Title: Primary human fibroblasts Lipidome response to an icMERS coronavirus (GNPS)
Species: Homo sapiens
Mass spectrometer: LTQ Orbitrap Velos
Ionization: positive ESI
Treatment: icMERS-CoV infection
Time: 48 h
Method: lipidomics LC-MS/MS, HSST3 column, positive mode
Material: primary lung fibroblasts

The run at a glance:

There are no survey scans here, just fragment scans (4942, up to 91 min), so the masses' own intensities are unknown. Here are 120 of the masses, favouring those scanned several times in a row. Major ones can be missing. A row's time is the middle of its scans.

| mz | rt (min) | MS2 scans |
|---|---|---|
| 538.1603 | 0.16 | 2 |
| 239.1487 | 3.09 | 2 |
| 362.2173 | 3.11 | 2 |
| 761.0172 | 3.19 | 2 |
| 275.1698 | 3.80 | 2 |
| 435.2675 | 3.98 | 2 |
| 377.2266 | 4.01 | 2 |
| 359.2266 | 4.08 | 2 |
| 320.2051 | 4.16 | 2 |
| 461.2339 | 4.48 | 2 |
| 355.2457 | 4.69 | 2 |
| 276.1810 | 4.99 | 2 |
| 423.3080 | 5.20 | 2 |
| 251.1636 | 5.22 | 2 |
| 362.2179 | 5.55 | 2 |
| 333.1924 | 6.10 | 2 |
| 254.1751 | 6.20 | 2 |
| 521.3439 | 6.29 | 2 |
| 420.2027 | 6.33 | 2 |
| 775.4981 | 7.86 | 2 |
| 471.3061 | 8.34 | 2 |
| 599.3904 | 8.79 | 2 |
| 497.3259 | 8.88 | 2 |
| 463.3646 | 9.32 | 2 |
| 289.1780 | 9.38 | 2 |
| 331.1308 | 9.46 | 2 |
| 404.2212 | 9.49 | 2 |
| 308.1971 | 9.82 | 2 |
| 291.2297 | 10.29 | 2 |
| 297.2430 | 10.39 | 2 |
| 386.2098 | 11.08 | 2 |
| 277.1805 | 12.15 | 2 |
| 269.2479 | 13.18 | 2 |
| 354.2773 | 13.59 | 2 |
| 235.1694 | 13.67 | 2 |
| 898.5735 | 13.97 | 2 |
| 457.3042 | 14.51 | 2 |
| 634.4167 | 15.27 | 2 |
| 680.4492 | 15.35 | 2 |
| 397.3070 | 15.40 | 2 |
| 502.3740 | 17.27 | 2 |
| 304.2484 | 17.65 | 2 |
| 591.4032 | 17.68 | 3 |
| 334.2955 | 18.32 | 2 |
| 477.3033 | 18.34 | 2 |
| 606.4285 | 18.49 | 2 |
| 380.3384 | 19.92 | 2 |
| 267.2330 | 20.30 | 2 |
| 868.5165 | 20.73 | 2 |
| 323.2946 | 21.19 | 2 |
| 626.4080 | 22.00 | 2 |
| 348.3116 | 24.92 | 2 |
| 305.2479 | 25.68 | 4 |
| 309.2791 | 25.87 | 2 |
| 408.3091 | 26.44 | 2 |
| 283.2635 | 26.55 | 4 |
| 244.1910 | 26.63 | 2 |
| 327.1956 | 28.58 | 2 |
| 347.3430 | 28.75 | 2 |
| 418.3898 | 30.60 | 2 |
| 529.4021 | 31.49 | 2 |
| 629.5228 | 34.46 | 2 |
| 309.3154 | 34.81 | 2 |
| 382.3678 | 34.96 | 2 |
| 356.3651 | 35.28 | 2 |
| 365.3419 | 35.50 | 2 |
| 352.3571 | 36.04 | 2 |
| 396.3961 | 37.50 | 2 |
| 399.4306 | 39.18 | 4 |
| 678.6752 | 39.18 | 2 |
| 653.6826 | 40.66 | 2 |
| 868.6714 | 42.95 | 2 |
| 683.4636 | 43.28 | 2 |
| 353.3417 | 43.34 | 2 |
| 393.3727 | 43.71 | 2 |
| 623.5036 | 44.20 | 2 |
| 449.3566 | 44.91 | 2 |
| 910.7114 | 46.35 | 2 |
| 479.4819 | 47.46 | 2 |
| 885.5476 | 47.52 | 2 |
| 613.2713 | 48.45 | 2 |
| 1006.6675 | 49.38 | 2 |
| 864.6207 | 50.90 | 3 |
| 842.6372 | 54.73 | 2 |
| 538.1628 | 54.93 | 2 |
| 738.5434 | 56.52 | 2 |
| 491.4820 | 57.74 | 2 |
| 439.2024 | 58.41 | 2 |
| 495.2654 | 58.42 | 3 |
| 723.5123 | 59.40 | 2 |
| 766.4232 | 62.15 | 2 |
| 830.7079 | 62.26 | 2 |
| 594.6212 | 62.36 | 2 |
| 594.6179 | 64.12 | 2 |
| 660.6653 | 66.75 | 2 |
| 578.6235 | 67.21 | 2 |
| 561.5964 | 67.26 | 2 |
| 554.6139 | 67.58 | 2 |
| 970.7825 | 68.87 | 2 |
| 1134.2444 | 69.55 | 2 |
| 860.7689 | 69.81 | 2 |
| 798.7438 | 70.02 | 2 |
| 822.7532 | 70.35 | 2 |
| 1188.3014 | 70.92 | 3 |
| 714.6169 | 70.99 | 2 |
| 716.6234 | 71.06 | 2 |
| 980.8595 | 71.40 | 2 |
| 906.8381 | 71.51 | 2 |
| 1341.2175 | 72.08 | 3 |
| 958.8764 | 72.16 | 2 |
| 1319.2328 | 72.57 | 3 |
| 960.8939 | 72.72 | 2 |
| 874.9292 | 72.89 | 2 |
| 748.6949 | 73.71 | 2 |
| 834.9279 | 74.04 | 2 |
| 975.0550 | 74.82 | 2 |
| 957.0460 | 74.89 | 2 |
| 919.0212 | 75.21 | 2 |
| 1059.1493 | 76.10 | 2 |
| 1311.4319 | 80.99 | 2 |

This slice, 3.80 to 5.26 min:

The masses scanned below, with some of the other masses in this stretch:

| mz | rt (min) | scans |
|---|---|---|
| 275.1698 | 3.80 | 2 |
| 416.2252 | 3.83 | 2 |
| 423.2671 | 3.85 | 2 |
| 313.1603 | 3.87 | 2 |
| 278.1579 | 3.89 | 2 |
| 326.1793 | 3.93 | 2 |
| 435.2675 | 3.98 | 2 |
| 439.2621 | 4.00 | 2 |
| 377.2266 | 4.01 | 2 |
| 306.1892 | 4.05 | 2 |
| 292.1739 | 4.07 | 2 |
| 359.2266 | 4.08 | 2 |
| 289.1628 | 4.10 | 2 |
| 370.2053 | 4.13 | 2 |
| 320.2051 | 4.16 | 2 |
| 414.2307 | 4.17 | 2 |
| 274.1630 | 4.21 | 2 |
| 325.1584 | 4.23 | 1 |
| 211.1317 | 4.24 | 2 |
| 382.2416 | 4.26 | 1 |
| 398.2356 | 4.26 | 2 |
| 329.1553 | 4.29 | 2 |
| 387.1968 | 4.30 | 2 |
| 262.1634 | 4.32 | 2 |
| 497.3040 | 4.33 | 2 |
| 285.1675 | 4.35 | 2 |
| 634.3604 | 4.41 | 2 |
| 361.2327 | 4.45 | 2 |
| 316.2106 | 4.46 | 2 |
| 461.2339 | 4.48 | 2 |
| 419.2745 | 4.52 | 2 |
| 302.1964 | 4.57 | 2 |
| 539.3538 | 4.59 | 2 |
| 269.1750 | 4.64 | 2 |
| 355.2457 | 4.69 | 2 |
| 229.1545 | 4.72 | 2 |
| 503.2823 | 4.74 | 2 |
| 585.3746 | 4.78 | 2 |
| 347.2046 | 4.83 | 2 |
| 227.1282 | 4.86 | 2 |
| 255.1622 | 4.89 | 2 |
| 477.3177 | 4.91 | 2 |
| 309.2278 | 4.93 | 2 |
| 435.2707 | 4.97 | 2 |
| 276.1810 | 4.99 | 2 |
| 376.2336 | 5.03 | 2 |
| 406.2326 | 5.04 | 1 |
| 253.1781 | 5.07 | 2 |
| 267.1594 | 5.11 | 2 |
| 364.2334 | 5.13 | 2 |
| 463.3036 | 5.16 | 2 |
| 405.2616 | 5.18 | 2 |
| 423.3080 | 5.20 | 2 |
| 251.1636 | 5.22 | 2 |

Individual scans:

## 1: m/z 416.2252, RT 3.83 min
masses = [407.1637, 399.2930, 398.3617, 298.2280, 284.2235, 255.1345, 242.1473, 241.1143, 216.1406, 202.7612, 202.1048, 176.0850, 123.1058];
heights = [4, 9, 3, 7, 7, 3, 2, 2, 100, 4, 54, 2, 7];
Tentative composition C20H34NO8+. A better scan would help confirm this. Much of the strong signal is not assigned to this ion.

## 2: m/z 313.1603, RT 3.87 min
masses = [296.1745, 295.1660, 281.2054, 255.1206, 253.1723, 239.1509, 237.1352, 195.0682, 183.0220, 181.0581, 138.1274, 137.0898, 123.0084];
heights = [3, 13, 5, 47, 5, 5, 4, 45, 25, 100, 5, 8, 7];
Tentative composition C14H26NaO6+. A better scan would help confirm this. Much of the strong signal is not assigned to this ion.

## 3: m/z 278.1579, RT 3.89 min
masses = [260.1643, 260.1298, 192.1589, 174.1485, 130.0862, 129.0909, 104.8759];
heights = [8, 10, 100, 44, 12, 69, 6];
Ranked ion formulas (unconfirmed): C12H24NO6+, score 0.26.

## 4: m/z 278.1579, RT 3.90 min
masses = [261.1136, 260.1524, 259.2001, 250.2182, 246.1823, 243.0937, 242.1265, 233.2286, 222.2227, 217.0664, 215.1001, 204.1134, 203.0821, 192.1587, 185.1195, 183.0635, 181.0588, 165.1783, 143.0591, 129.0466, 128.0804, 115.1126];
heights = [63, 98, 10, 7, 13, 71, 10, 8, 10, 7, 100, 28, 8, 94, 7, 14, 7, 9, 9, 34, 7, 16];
Mass differences fit C3H2O3 to 192.1587. By mass alone: 115.1126 C7H15O+.

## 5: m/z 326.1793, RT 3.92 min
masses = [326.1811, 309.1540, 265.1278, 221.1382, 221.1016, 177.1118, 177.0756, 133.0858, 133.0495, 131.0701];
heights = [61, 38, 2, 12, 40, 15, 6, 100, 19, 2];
Tentatively 1,3,6,9,12,15,18-heptaoxacycloicosan-2-one, O=C1OCCOCCOCCOCCOCCOCCO1 (C13H24O8, [M+NH4]+). (p = 0.70).
Fragment ions:
m/z 133.0495 C5H9O4+ (C8H19NO4 lost)
m/z 133.0858 C6H13O3+ (C7H15NO5 lost)
m/z 177.0756 C7H13O5+ (C6H15NO3 lost)
m/z 177.1118 C8H17O4+ (C5H11NO4 lost)
m/z 221.1016 C9H17O6+ (C4H11NO2 lost)
m/z 221.1382 C10H21O5+ (C3H7NO3 lost)
m/z 309.1540 C13H25O8+ (NH3 lost)
m/z 326.1811 C13H28NO8+ precursor
Possible structures for C13H24O8 [M+NH4]+ (probability):
1,3,6,9,12,15,18-heptaoxacycloicosan-2-one, O=C1OCCOCCOCCOCCOCCOCCO1, p=0.70
1,4,7,10,13,16-hexaoxacyclooctadecane-2-carboxylic acid, O=C(O)C1COCCOCCOCCOCCOCCO1, p=0.05
other, p=0.25

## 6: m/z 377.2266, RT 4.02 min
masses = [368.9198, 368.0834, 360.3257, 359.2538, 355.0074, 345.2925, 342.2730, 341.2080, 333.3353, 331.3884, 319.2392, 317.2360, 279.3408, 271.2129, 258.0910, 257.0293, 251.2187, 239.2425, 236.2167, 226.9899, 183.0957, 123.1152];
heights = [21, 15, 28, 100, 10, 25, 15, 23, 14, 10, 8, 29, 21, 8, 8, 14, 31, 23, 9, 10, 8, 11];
Unknown.

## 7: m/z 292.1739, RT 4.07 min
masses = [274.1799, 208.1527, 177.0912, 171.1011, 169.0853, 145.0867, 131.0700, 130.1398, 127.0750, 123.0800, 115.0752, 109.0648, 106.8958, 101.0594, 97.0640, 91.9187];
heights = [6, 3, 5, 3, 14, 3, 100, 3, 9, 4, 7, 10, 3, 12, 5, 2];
Ranked ion formulas (unconfirmed): C13H26NO6+, score 0.30.

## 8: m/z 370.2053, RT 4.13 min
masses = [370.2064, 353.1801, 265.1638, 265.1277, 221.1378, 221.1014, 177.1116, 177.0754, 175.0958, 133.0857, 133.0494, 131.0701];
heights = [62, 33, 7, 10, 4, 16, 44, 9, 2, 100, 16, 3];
Mass differences fit NH3 to 353.1801. Ranked ion formulas (unconfirmed): C15H32NO9+, score 0.73. The first would be C15H28O9 as [M+NH4]+. If C15H32NO9+: assigned product ions: 353.1801 C15H29O9+, 265.1638 C12H25O6+, 265.1277 C11H21O7+, 221.1378 C10H21O5+, 221.1014 C9H17O6+, 177.1116 C8H17O4+, 177.0754 C7H13O5+, 133.0857 C6H13O3+, 133.0494 C5H9O4+.

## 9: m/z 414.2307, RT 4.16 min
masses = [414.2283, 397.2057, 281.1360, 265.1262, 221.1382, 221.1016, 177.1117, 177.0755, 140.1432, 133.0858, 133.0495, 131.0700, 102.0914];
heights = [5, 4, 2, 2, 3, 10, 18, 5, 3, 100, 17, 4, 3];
No confident match or formula.

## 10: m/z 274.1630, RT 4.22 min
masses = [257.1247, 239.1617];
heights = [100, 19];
Ion formula C13H24NO5+; adduct and structure open. A better scan would help confirm this.

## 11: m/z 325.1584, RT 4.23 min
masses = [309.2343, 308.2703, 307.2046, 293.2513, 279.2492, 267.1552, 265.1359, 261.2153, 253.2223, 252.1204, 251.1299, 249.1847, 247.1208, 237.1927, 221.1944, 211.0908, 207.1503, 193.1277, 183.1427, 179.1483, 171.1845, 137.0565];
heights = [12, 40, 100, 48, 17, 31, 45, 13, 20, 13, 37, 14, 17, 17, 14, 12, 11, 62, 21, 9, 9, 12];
Mass differences fit C2H4O2 to 265.1359. By mass alone: 171.1845 C10H23N2+.

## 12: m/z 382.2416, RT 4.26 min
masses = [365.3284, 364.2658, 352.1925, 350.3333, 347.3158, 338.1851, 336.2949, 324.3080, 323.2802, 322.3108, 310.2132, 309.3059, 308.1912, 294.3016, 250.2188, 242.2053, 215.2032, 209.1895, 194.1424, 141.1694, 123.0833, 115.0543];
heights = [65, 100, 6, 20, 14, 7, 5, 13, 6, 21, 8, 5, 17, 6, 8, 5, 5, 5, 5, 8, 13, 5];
Tentative composition C17H36NO8+. Another ion of the same compound would help confirm this. Much of the strong signal is not assigned to this ion.

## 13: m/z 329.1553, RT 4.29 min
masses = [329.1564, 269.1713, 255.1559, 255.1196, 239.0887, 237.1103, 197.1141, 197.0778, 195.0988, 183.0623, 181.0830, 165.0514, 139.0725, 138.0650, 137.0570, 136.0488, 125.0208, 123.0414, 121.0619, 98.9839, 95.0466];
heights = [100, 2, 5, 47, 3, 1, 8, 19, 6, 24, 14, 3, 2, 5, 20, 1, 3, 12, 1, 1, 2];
Mass differences fit C5H8O4 to 197.1141. Ranked ion formulas (unconfirmed): C14H26NaO7+, score 0.08.

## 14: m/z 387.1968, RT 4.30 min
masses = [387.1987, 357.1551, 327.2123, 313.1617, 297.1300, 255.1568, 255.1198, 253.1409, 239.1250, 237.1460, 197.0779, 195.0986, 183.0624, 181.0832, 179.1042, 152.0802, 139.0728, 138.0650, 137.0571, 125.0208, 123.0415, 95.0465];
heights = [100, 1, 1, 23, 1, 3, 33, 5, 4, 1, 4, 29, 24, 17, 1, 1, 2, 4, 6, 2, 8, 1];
Likely formula C17H32O8 ([M+Na]+, ion C17H32NaO8+). (p = 0.86).
Fragment ions:
m/z 123.0415 C5H8NaO2+
m/z 125.0208 C4H6NaO3+
m/z 137.0571 C6H10NaO2+
m/z 139.0728 C6H12NaO2+
m/z 181.0832 C8H14NaO3+
m/z 183.0624 C7H12NaO4+
m/z 195.0986 C9H16NaO3+ (C8H16O5 lost)
m/z 197.0779 C8H14NaO4+ (C9H18O4 lost)
m/z 237.1460 C12H22NaO3+ (C5H10O5 lost)
m/z 239.1250 C11H20NaO4+ (C6H12O4 lost)
m/z 253.1409 C12H22NaO4+ (C5H10O4 lost)
m/z 255.1198 C11H20NaO5+ (C6H12O3 lost)
m/z 255.1568 C12H24NaO4+ (C5H8O4 lost)
m/z 297.1300 C13H22NaO6+ (C4H10O2 lost)
m/z 313.1617 C14H26NaO6+ (C3H6O2 lost)
m/z 387.1987 C17H32NaO8+ precursor

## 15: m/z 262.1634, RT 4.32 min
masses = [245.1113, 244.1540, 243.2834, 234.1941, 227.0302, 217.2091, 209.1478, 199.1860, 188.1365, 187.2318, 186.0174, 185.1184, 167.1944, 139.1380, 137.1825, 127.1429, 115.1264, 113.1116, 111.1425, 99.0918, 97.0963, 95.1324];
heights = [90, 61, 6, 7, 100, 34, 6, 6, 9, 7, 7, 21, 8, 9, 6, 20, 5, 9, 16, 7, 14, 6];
Mass differences fit H2O to 244.1540. By mass alone: 99.0918 C5H11N2+.

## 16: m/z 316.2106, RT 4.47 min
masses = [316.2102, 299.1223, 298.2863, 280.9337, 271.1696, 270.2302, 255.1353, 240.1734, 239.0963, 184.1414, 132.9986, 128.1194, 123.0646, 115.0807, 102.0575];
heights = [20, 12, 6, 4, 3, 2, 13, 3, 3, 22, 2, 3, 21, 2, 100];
Ion formula C16H30NO5+; adduct and structure open. A better scan would help confirm this. Much of the strong signal is not assigned to this ion.

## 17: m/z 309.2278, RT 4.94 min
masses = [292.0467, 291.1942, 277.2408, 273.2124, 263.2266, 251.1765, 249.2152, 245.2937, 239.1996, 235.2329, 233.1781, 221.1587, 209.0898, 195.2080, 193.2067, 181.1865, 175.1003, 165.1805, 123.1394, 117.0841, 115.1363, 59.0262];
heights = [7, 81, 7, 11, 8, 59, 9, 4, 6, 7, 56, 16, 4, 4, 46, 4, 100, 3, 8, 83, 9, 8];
Tentative composition C15H33O6+. A better scan would help confirm this. Much of the strong signal is not assigned to this ion.

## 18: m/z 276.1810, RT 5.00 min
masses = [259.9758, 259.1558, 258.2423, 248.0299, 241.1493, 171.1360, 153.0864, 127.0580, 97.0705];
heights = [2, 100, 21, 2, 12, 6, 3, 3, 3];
Tentative composition C13H26NO5+. Another ion of the same compound would help confirm this.

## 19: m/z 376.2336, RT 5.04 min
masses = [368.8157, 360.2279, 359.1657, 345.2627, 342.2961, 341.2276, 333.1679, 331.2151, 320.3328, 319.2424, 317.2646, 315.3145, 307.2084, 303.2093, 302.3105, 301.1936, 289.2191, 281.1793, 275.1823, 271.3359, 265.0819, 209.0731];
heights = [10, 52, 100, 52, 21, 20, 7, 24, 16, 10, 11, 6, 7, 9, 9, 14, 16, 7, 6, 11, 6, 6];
Tentative composition C18H34NO7+. A better scan would help confirm this.

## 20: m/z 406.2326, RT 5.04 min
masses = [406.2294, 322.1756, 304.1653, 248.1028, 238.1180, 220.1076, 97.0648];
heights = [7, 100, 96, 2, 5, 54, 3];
Ranked ion formulas (unconfirmed): C21H32N3O5+, score 0.22.

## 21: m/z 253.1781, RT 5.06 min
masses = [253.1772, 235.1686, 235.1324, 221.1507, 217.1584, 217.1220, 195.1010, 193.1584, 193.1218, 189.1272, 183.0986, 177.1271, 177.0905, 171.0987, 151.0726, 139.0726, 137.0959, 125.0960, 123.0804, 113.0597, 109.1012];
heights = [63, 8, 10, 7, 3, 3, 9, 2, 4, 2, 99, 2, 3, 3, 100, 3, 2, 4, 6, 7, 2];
Unknown.

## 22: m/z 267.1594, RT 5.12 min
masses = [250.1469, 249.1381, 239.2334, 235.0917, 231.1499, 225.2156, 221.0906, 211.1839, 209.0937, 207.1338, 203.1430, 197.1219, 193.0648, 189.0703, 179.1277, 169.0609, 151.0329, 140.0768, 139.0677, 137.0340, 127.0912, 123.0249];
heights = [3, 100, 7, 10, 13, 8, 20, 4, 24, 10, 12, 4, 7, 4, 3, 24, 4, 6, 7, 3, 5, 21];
Ion formula C15H23O4+; adduct and structure open. A better scan would help confirm this. Much of the strong signal is not assigned to this ion.

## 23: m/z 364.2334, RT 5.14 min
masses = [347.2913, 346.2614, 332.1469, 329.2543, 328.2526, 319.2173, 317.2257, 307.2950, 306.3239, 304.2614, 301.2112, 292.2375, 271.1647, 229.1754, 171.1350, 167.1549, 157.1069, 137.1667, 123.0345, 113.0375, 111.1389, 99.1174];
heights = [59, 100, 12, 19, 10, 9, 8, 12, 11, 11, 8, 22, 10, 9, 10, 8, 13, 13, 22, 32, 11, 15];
By mass alone: 167.1549 C10H19N2+, 99.1174 C7H15+.

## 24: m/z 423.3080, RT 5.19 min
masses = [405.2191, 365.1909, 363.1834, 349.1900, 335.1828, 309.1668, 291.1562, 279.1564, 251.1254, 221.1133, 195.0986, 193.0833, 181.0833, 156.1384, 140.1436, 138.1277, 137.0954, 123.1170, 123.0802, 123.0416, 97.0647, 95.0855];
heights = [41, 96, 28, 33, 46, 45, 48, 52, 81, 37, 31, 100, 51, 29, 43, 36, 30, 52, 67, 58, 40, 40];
By mass alone: 140.1436 C9H18N+, 138.1277 C9H16N+, 123.1170 C9H15+, 95.0855 C7H11+.

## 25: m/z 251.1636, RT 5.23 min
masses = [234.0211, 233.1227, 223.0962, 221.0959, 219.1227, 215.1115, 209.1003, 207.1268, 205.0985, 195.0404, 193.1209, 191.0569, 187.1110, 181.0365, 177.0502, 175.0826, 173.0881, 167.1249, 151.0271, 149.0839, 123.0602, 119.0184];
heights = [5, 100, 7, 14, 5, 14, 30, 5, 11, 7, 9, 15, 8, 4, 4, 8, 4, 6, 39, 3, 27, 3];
Tentative composition C15H23O3+. A better scan would help confirm this. Much of the strong signal is not assigned to this ion.

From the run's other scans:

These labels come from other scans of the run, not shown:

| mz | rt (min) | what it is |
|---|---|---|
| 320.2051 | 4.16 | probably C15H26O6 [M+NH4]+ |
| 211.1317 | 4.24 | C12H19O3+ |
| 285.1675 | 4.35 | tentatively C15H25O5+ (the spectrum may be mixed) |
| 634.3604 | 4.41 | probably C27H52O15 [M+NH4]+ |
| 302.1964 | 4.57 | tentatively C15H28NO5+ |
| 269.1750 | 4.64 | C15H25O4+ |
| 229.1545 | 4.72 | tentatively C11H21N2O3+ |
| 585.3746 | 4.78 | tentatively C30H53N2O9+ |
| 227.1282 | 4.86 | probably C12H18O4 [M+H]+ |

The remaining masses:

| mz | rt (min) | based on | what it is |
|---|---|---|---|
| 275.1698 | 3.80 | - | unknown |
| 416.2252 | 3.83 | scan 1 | tentatively C20H34NO8+ (the spectrum may be mixed) |
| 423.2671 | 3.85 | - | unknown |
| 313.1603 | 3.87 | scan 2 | tentatively C14H26NaO6+ (the spectrum may be mixed) |
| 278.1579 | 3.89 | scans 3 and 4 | unknown |
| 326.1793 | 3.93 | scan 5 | tentatively 1,3,6,9,12,15,18-heptaoxacycloicosan-2-one, C13H24O8 [M+NH4]+, usually a lab contaminant |
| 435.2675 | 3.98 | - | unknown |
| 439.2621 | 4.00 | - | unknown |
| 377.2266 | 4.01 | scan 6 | unknown |
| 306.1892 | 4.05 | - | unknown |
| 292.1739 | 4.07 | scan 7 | unknown |
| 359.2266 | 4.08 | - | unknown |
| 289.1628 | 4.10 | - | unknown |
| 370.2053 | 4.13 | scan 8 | unknown |
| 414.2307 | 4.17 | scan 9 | unknown |
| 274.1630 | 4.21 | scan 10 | probably C13H24NO5+ |
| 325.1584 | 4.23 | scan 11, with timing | probably [M+Na]+ of the molecule that gives 320.2051 (C15H26O6) |
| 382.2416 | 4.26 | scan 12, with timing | probably [M+NH4]+ of the molecule that gives 387.1968 (C17H32O8) |
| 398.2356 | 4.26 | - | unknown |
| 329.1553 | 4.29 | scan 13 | unknown |
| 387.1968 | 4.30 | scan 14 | probably C17H32O8 [M+Na]+ |
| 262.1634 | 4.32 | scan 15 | unknown |
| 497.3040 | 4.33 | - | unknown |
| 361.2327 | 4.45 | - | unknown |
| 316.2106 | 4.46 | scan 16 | probably C16H30NO5+ (the spectrum may be mixed) |
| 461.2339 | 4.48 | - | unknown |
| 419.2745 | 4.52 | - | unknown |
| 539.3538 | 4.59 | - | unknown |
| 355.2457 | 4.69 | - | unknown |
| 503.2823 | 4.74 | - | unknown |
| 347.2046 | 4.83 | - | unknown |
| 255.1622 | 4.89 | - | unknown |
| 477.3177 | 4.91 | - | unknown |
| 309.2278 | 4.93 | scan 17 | tentatively C15H33O6+ (the spectrum may be mixed) |
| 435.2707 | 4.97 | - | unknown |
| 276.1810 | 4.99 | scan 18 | tentatively C13H26NO5+ |
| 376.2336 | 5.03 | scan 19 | tentatively C18H34NO7+ |
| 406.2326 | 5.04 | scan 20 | unknown |
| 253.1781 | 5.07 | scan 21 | unknown |
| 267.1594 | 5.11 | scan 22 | probably C15H23O4+ (the spectrum may be mixed) |
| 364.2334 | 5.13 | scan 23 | unknown |
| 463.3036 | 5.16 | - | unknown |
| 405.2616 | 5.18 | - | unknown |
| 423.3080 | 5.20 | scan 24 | unknown |
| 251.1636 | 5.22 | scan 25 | tentatively C15H23O3+ (the spectrum may be mixed) |

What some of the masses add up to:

- At 4.16 min, 2 masses probably come from one molecule, C15H26O6: 320.2051 [M+NH4]+ and 325.1584 [M+Na]+.
- At 4.30 min, 2 masses probably come from one molecule, C17H32O8: 387.1968 [M+Na]+ and 382.2416 [M+NH4]+.